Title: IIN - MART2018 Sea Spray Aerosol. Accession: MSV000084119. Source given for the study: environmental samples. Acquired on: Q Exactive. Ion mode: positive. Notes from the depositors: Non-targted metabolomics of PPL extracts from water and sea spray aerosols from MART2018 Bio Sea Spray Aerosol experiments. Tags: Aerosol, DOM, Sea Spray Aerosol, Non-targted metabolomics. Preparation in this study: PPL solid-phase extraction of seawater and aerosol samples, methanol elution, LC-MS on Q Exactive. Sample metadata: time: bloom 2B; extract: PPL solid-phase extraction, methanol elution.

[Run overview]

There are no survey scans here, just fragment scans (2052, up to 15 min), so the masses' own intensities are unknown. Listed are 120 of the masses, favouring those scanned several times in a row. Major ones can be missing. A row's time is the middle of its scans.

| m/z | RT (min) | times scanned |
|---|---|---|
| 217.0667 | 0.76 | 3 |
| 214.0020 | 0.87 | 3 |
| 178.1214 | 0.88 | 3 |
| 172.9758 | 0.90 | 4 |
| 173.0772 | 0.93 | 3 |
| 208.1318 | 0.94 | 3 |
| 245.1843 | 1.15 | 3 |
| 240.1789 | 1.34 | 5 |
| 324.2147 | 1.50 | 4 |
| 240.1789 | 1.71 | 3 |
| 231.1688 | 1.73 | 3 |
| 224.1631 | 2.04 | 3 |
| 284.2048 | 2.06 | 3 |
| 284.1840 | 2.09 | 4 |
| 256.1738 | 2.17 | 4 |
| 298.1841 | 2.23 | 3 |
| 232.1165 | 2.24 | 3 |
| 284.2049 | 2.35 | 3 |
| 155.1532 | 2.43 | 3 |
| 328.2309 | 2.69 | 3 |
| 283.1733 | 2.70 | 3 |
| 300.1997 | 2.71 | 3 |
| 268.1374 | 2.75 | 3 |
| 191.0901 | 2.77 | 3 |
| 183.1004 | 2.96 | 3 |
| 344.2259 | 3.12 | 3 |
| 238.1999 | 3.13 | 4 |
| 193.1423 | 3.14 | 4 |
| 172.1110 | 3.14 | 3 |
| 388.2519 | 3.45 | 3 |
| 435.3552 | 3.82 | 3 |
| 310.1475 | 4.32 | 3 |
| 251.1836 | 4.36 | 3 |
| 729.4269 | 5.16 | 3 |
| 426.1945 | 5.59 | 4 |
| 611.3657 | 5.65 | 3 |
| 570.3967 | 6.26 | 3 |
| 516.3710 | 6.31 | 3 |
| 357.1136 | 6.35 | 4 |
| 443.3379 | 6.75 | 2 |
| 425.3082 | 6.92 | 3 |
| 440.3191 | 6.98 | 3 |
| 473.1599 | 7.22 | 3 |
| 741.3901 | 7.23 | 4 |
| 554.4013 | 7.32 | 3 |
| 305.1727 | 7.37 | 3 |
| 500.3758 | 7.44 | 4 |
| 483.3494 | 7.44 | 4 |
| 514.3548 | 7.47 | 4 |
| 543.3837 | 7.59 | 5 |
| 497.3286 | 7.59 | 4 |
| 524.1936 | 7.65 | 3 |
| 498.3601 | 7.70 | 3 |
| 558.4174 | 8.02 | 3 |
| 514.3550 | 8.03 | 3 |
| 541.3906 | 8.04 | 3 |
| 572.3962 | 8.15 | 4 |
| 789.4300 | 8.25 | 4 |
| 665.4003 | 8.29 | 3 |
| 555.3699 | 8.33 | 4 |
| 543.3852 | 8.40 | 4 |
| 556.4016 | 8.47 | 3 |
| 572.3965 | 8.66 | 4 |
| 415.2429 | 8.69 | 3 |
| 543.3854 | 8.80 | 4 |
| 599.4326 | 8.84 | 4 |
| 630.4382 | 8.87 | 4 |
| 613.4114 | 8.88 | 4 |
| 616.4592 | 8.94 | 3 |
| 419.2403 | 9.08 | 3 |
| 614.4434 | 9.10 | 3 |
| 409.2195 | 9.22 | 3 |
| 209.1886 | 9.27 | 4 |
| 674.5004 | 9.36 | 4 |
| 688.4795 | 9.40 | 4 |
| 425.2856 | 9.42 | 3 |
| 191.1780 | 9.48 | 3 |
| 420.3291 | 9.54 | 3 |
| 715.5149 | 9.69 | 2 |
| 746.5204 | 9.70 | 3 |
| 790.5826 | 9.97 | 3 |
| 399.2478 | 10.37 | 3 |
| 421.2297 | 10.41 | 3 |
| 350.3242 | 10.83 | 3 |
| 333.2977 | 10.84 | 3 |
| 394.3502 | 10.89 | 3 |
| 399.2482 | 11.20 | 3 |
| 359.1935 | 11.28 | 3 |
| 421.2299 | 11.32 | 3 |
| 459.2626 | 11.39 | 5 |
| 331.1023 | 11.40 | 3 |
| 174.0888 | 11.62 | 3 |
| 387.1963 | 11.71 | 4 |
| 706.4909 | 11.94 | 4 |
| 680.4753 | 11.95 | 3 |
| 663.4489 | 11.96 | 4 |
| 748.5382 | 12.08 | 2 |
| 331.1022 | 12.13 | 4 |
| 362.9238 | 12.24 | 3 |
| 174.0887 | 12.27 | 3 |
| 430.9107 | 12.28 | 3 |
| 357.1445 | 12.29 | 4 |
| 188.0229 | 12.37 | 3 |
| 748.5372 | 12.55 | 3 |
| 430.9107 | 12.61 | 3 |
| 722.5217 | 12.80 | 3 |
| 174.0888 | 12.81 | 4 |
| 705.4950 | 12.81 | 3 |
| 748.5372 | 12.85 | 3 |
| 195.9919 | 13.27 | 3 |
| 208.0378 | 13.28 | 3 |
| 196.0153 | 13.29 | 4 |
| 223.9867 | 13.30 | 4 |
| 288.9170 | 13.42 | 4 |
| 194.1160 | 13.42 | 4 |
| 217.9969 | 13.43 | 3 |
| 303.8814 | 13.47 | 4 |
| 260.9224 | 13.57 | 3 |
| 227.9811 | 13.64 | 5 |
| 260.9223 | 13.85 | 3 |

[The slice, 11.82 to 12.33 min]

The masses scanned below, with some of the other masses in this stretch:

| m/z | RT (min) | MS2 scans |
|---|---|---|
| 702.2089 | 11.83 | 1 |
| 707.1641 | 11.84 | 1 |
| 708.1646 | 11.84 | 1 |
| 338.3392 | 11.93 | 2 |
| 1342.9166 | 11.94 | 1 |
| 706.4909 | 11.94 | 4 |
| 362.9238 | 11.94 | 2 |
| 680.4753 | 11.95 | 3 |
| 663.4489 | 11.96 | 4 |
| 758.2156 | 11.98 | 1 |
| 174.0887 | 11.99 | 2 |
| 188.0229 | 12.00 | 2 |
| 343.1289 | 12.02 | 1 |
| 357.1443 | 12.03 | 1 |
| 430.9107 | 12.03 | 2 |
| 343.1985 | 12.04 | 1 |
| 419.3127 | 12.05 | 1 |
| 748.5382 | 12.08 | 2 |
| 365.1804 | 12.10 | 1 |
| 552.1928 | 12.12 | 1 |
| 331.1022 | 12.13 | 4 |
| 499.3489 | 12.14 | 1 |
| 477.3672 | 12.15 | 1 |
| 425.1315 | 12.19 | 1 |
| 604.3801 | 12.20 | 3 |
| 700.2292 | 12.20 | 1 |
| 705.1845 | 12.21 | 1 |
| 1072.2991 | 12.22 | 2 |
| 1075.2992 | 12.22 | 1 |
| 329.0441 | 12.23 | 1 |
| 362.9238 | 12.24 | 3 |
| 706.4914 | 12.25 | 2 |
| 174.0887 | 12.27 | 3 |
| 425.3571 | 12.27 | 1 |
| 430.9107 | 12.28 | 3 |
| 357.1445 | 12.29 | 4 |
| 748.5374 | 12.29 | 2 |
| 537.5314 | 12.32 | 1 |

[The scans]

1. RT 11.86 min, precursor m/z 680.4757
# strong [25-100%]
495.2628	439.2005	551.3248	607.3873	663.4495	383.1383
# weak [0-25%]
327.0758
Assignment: [M+NH4]+ of C42H63O4P, probably Tris(2,4-di-tert-butylphenyl)phosphate, CC(C)(C)c1ccc(OP(=O)(Oc2ccc(C(C)(C)C)cc2C(C)(C)C)Oc2ccc(C(C)(C)C)cc2C(C)(C)C)c(C(C)(C)C)c1.
Peak assignments:
m/z 327.0758 C18H16O4P+
m/z 383.1383 C22H24O4P+
m/z 439.2005 C26H32O4P+
m/z 495.2628 C30H40O4P+ loss of C12H27N
m/z 551.3248 C34H48O4P+ loss of C8H19N
m/z 607.3873 C38H56O4P+ loss of C4H11N
m/z 663.4495 C42H64O4P+ loss of NH3
Candidates for C42H63O4P [M+NH4]+, with the chance of each:
Tris(2,4-di-tert-butylphenyl)phosphate, CC(C)(C)c1ccc(OP(=O)(Oc2ccc(C(C)(C)C)cc2C(C)(C)C)Oc2ccc(C(C)(C)C)cc2C(C)(C)C)c(C(C)(C)C)c1 0.84
none of these 0.16

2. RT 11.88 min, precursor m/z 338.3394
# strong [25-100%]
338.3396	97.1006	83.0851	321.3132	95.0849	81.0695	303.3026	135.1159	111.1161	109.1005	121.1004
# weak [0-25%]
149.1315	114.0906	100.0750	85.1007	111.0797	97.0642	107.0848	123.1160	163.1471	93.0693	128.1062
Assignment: Likely formula C22H43NO ([M+H]+, ion C22H44NO+). Class: Fatty Acyls.
Peak assignments:
m/z 81.0695 C6H9+
m/z 83.0851 C6H11+
m/z 85.1007 C6H13+
m/z 93.0693 C7H9+
m/z 95.0849 C7H11+
m/z 97.0642 C6H9O+
m/z 97.1006 C7H13+
m/z 100.0750 C5H10NO+
m/z 107.0848 C8H11+
m/z 109.1005 C8H13+
m/z 111.0797 C7H11O+
m/z 111.1161 C8H15+
m/z 114.0906 C6H12NO+
m/z 121.1004 C9H13+
m/z 123.1160 C9H15+
m/z 128.1062 C7H14NO+
m/z 135.1159 C10H15+
m/z 149.1315 C11H17+
m/z 163.1471 C12H19+
m/z 303.3026 C22H39+ loss of H2O + NH3
m/z 321.3132 C22H41O+ loss of NH3
m/z 338.3396 C22H44NO+ (precursor)

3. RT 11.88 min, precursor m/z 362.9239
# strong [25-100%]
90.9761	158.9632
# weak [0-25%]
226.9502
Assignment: Reads as salt cluster ion.

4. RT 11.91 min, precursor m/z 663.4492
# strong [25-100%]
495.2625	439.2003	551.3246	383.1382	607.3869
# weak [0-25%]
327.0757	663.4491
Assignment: Comes out with scan 1, and together they fit one molecule, C42H63O4P, as [M+NH4]+ there and [M+H]+ here. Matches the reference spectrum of Tris(2,4-di-tert-butylphenyl)phosphate. Formula C42H63O4P, ion [M+H]+, structure CC(C)(C)c1ccc(OP(=O)(Oc2ccc(C(C)(C)C)cc2C(C)(C)C)Oc2ccc(C(C)(C)C)cc2C(C)(C)C)c(C(C)(C)C)c1. Regioisomers cannot be ruled out by MS2.
Peak assignments:
m/z 383.1382 C22H24O4P+
m/z 439.2003 C26H32O4P+
m/z 495.2625 C30H40O4P+ loss of C12H24
m/z 551.3246 C34H48O4P+ loss of C8H16
m/z 607.3869 C38H56O4P+ loss of C4H8
m/z 663.4491 C42H64O4P+ (precursor)

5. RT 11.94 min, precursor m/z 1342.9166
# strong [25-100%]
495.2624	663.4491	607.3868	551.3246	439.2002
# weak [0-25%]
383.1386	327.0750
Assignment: Comes out with scan 1, and together they fit one molecule, C42H63O4P, as [M+NH4]+ there and [2M+NH4]+ here. So this ion is probably C84H130NO8P2+.

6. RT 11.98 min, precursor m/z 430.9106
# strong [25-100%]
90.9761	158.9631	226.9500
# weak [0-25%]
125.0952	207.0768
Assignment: Reads as salt cluster ion.

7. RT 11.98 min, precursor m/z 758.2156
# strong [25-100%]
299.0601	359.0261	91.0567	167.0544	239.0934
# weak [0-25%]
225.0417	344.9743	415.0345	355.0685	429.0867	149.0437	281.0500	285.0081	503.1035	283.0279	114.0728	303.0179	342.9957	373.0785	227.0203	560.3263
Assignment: Reads as siloxane background ion.

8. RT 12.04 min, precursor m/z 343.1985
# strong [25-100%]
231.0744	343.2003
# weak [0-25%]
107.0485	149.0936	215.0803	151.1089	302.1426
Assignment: By mass alone: 107.0485 C7H7O+. Candidate ion formulas, none certain: C20H27N2O3+, score 0.38. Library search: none.

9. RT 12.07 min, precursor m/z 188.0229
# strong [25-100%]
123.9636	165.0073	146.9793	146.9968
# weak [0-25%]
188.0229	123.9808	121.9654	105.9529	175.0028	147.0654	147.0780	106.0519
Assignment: Probably not a sample metabolite as such: iron adduct ion, FeC5H12N2O2+.

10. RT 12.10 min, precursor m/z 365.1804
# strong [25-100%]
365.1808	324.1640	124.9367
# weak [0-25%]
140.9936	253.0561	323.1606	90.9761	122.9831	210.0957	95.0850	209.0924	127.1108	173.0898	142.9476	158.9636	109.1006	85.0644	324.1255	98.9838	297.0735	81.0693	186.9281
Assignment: By mass alone: 127.1108 C8H15O+, 109.1006 C8H13+, 95.0850 C7H11+, 85.0644 C5H9O+. No formula scored well. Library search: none.

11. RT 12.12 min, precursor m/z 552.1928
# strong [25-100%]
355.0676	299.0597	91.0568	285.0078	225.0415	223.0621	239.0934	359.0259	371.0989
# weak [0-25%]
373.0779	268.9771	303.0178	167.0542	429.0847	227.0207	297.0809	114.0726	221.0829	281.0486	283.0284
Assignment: Reads as siloxane background ion.

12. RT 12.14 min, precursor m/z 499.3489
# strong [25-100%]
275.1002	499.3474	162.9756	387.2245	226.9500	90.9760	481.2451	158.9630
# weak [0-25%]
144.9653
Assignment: Likely formula C26H53O5P ([M+Na]+, ion C26H53NaO5P+).
Peak assignments:
m/z 144.9653 C2H3NaO4P+
m/z 162.9756 C2H5NaO5P+
m/z 275.1002 C10H21NaO5P+
m/z 387.2245 C18H37NaO5P+ loss of C8H16
m/z 499.3474 C26H53NaO5P+ (precursor)
Candidates for C26H53O5P [M+Na]+, with the chance of each:
2-ethylhexyl 2-[bis(2-ethylhexoxy)phosphoryl]acetate, CCCCC(CC)COC(=O)CP(=O)(OCC(CC)CCCC)OCC(CC)CCCC 0.17
none of these 0.83

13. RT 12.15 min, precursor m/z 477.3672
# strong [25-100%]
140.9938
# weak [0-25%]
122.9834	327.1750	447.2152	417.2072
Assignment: Appears at about the same time as scan 12, and the two masses fit one molecule, C26H53O5P, as [M+Na]+ there and [M+H]+ here. So this ion is probably C26H54O5P+.
Peak assignments:
m/z 122.9834 C2H4O4P+
m/z 140.9938 C2H6O5P+
Candidates for C26H53O5P [M+H]+, with the chance of each:
2-didodecoxyphosphorylacetic acid, CCCCCCCCCCCCOP(=O)(CC(=O)O)OCCCCCCCCCCCC 0.10
2-ethylhexyl 2-[bis(2-ethylhexoxy)phosphoryl]acetate, CCCCC(CC)COC(=O)CP(=O)(OCC(CC)CCCC)OCC(CC)CCCC 0.07
none of these 0.83

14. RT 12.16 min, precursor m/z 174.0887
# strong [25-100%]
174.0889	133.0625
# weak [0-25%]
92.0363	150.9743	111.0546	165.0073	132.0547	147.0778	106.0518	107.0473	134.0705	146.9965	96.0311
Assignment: By mass alone: 132.0547 C7H6N3+. No formula scored well. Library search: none.

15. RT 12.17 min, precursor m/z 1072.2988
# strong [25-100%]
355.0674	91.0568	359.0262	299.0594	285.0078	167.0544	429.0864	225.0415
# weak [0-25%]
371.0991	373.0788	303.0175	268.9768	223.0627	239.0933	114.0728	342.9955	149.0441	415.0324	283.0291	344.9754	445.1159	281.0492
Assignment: Reads as siloxane background ion.

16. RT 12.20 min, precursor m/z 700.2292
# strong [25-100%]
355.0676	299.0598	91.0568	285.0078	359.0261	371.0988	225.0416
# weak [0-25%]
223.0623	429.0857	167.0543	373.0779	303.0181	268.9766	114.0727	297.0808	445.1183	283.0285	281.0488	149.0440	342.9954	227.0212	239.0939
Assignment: Reads as siloxane background ion.

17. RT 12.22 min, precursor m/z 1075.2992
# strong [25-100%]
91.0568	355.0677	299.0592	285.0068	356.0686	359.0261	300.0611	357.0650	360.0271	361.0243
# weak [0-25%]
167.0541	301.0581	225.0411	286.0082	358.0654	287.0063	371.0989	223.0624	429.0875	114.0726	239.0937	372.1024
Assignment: Reads as siloxane background ion.

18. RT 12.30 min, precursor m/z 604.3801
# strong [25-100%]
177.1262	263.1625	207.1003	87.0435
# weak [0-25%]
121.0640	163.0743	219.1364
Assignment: [M+NH4]+ of C34H50O8, probably Cc1cc(CCC(=O)OCCOCCOCCOC(=O)CCc2cc(C)c(O)c(C(C)(C)C)c2)cc(C(C)(C)C)c1O.
Peak assignments:
m/z 87.0435 C4H7O2+
m/z 121.0640 C8H9O+
m/z 163.0743 C10H11O2+
m/z 177.1262 C12H17O+
m/z 207.1003 C12H15O3+
m/z 219.1364 C14H19O2+
m/z 263.1625 C16H23O3+
Candidates for C34H50O8 [M+NH4]+, with the chance of each:
Cc1cc(CCC(=O)OCCOCCOCCOC(=O)CCc2cc(C)c(O)c(C(C)(C)C)c2)cc(C(C)(C)C)c1O 0.85
none of these 0.15

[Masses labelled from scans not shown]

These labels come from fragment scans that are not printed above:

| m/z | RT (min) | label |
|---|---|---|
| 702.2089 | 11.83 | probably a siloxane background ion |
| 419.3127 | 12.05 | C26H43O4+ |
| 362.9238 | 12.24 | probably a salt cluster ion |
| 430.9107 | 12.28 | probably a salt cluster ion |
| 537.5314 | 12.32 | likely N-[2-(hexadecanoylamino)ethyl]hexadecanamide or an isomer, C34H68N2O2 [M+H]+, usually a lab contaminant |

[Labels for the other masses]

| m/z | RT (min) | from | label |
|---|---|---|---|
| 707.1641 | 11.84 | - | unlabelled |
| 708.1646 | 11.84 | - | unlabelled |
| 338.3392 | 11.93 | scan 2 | probably C22H43NO [M+H]+ |
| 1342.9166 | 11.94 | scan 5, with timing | probably [2M+NH4]+ of the molecule that gives 663.4489 (putatively Tris(2,4-di-tert-butylphenyl)phosphate), usually a lab contaminant |
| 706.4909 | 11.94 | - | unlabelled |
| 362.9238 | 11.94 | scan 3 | probably a salt cluster ion |
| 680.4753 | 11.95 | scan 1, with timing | probably [M+NH4]+ of the molecule that gives 663.4489 (putatively Tris(2,4-di-tert-butylphenyl)phosphate), usually a lab contaminant |
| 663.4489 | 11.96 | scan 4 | putatively Tris(2,4-di-tert-butylphenyl)phosphate, C42H63O4P [M+H]+, usually a lab contaminant |
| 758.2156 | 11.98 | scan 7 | probably a siloxane background ion |
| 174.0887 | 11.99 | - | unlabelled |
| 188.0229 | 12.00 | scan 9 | probably an iron adduct ion |
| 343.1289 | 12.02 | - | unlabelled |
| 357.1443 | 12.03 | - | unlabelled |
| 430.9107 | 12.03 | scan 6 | probably a salt cluster ion |
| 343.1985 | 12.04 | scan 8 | unlabelled |
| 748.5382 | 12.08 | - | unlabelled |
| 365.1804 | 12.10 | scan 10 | unlabelled |
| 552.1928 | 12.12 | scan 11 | probably a siloxane background ion |
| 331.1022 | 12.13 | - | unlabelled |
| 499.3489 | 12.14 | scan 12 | probably C26H53O5P [M+Na]+ |
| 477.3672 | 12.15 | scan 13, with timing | probably [M+H]+ of the molecule that gives 499.3489 (C26H53O5P) |
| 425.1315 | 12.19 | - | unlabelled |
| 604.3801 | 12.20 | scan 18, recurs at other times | likely Cc1cc(CCC(=O)OCCOCCOCCOC(=O)CCc2cc(C)c(O)c(C(C)(C)C)c2)cc(C(C)(C)C)c1O, C34H50O8 [M+NH4]+, usually a lab contaminant (perhaps background, or a peak's tail) |
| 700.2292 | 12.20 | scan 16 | probably a siloxane background ion |
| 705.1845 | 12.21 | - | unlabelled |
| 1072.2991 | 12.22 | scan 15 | probably a siloxane background ion |
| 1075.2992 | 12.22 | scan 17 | probably a siloxane background ion |
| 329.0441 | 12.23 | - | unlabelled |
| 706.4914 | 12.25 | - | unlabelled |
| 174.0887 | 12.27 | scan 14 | unlabelled |
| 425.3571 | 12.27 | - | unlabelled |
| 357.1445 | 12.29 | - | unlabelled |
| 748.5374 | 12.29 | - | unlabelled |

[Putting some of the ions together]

- At 11.96 min, 3 masses probably come from one molecule, putatively Tris(2,4-di-tert-butylphenyl)phosphate (C42H63O4P), usually a lab contaminant: 663.4489 [M+H]+, 680.4753 [M+NH4]+ and 1342.9166 [2M+NH4]+.
- At 12.14 min, 2 masses probably come from one molecule, C26H53O5P: 499.3489 [M+Na]+ and 477.3672 [M+H]+.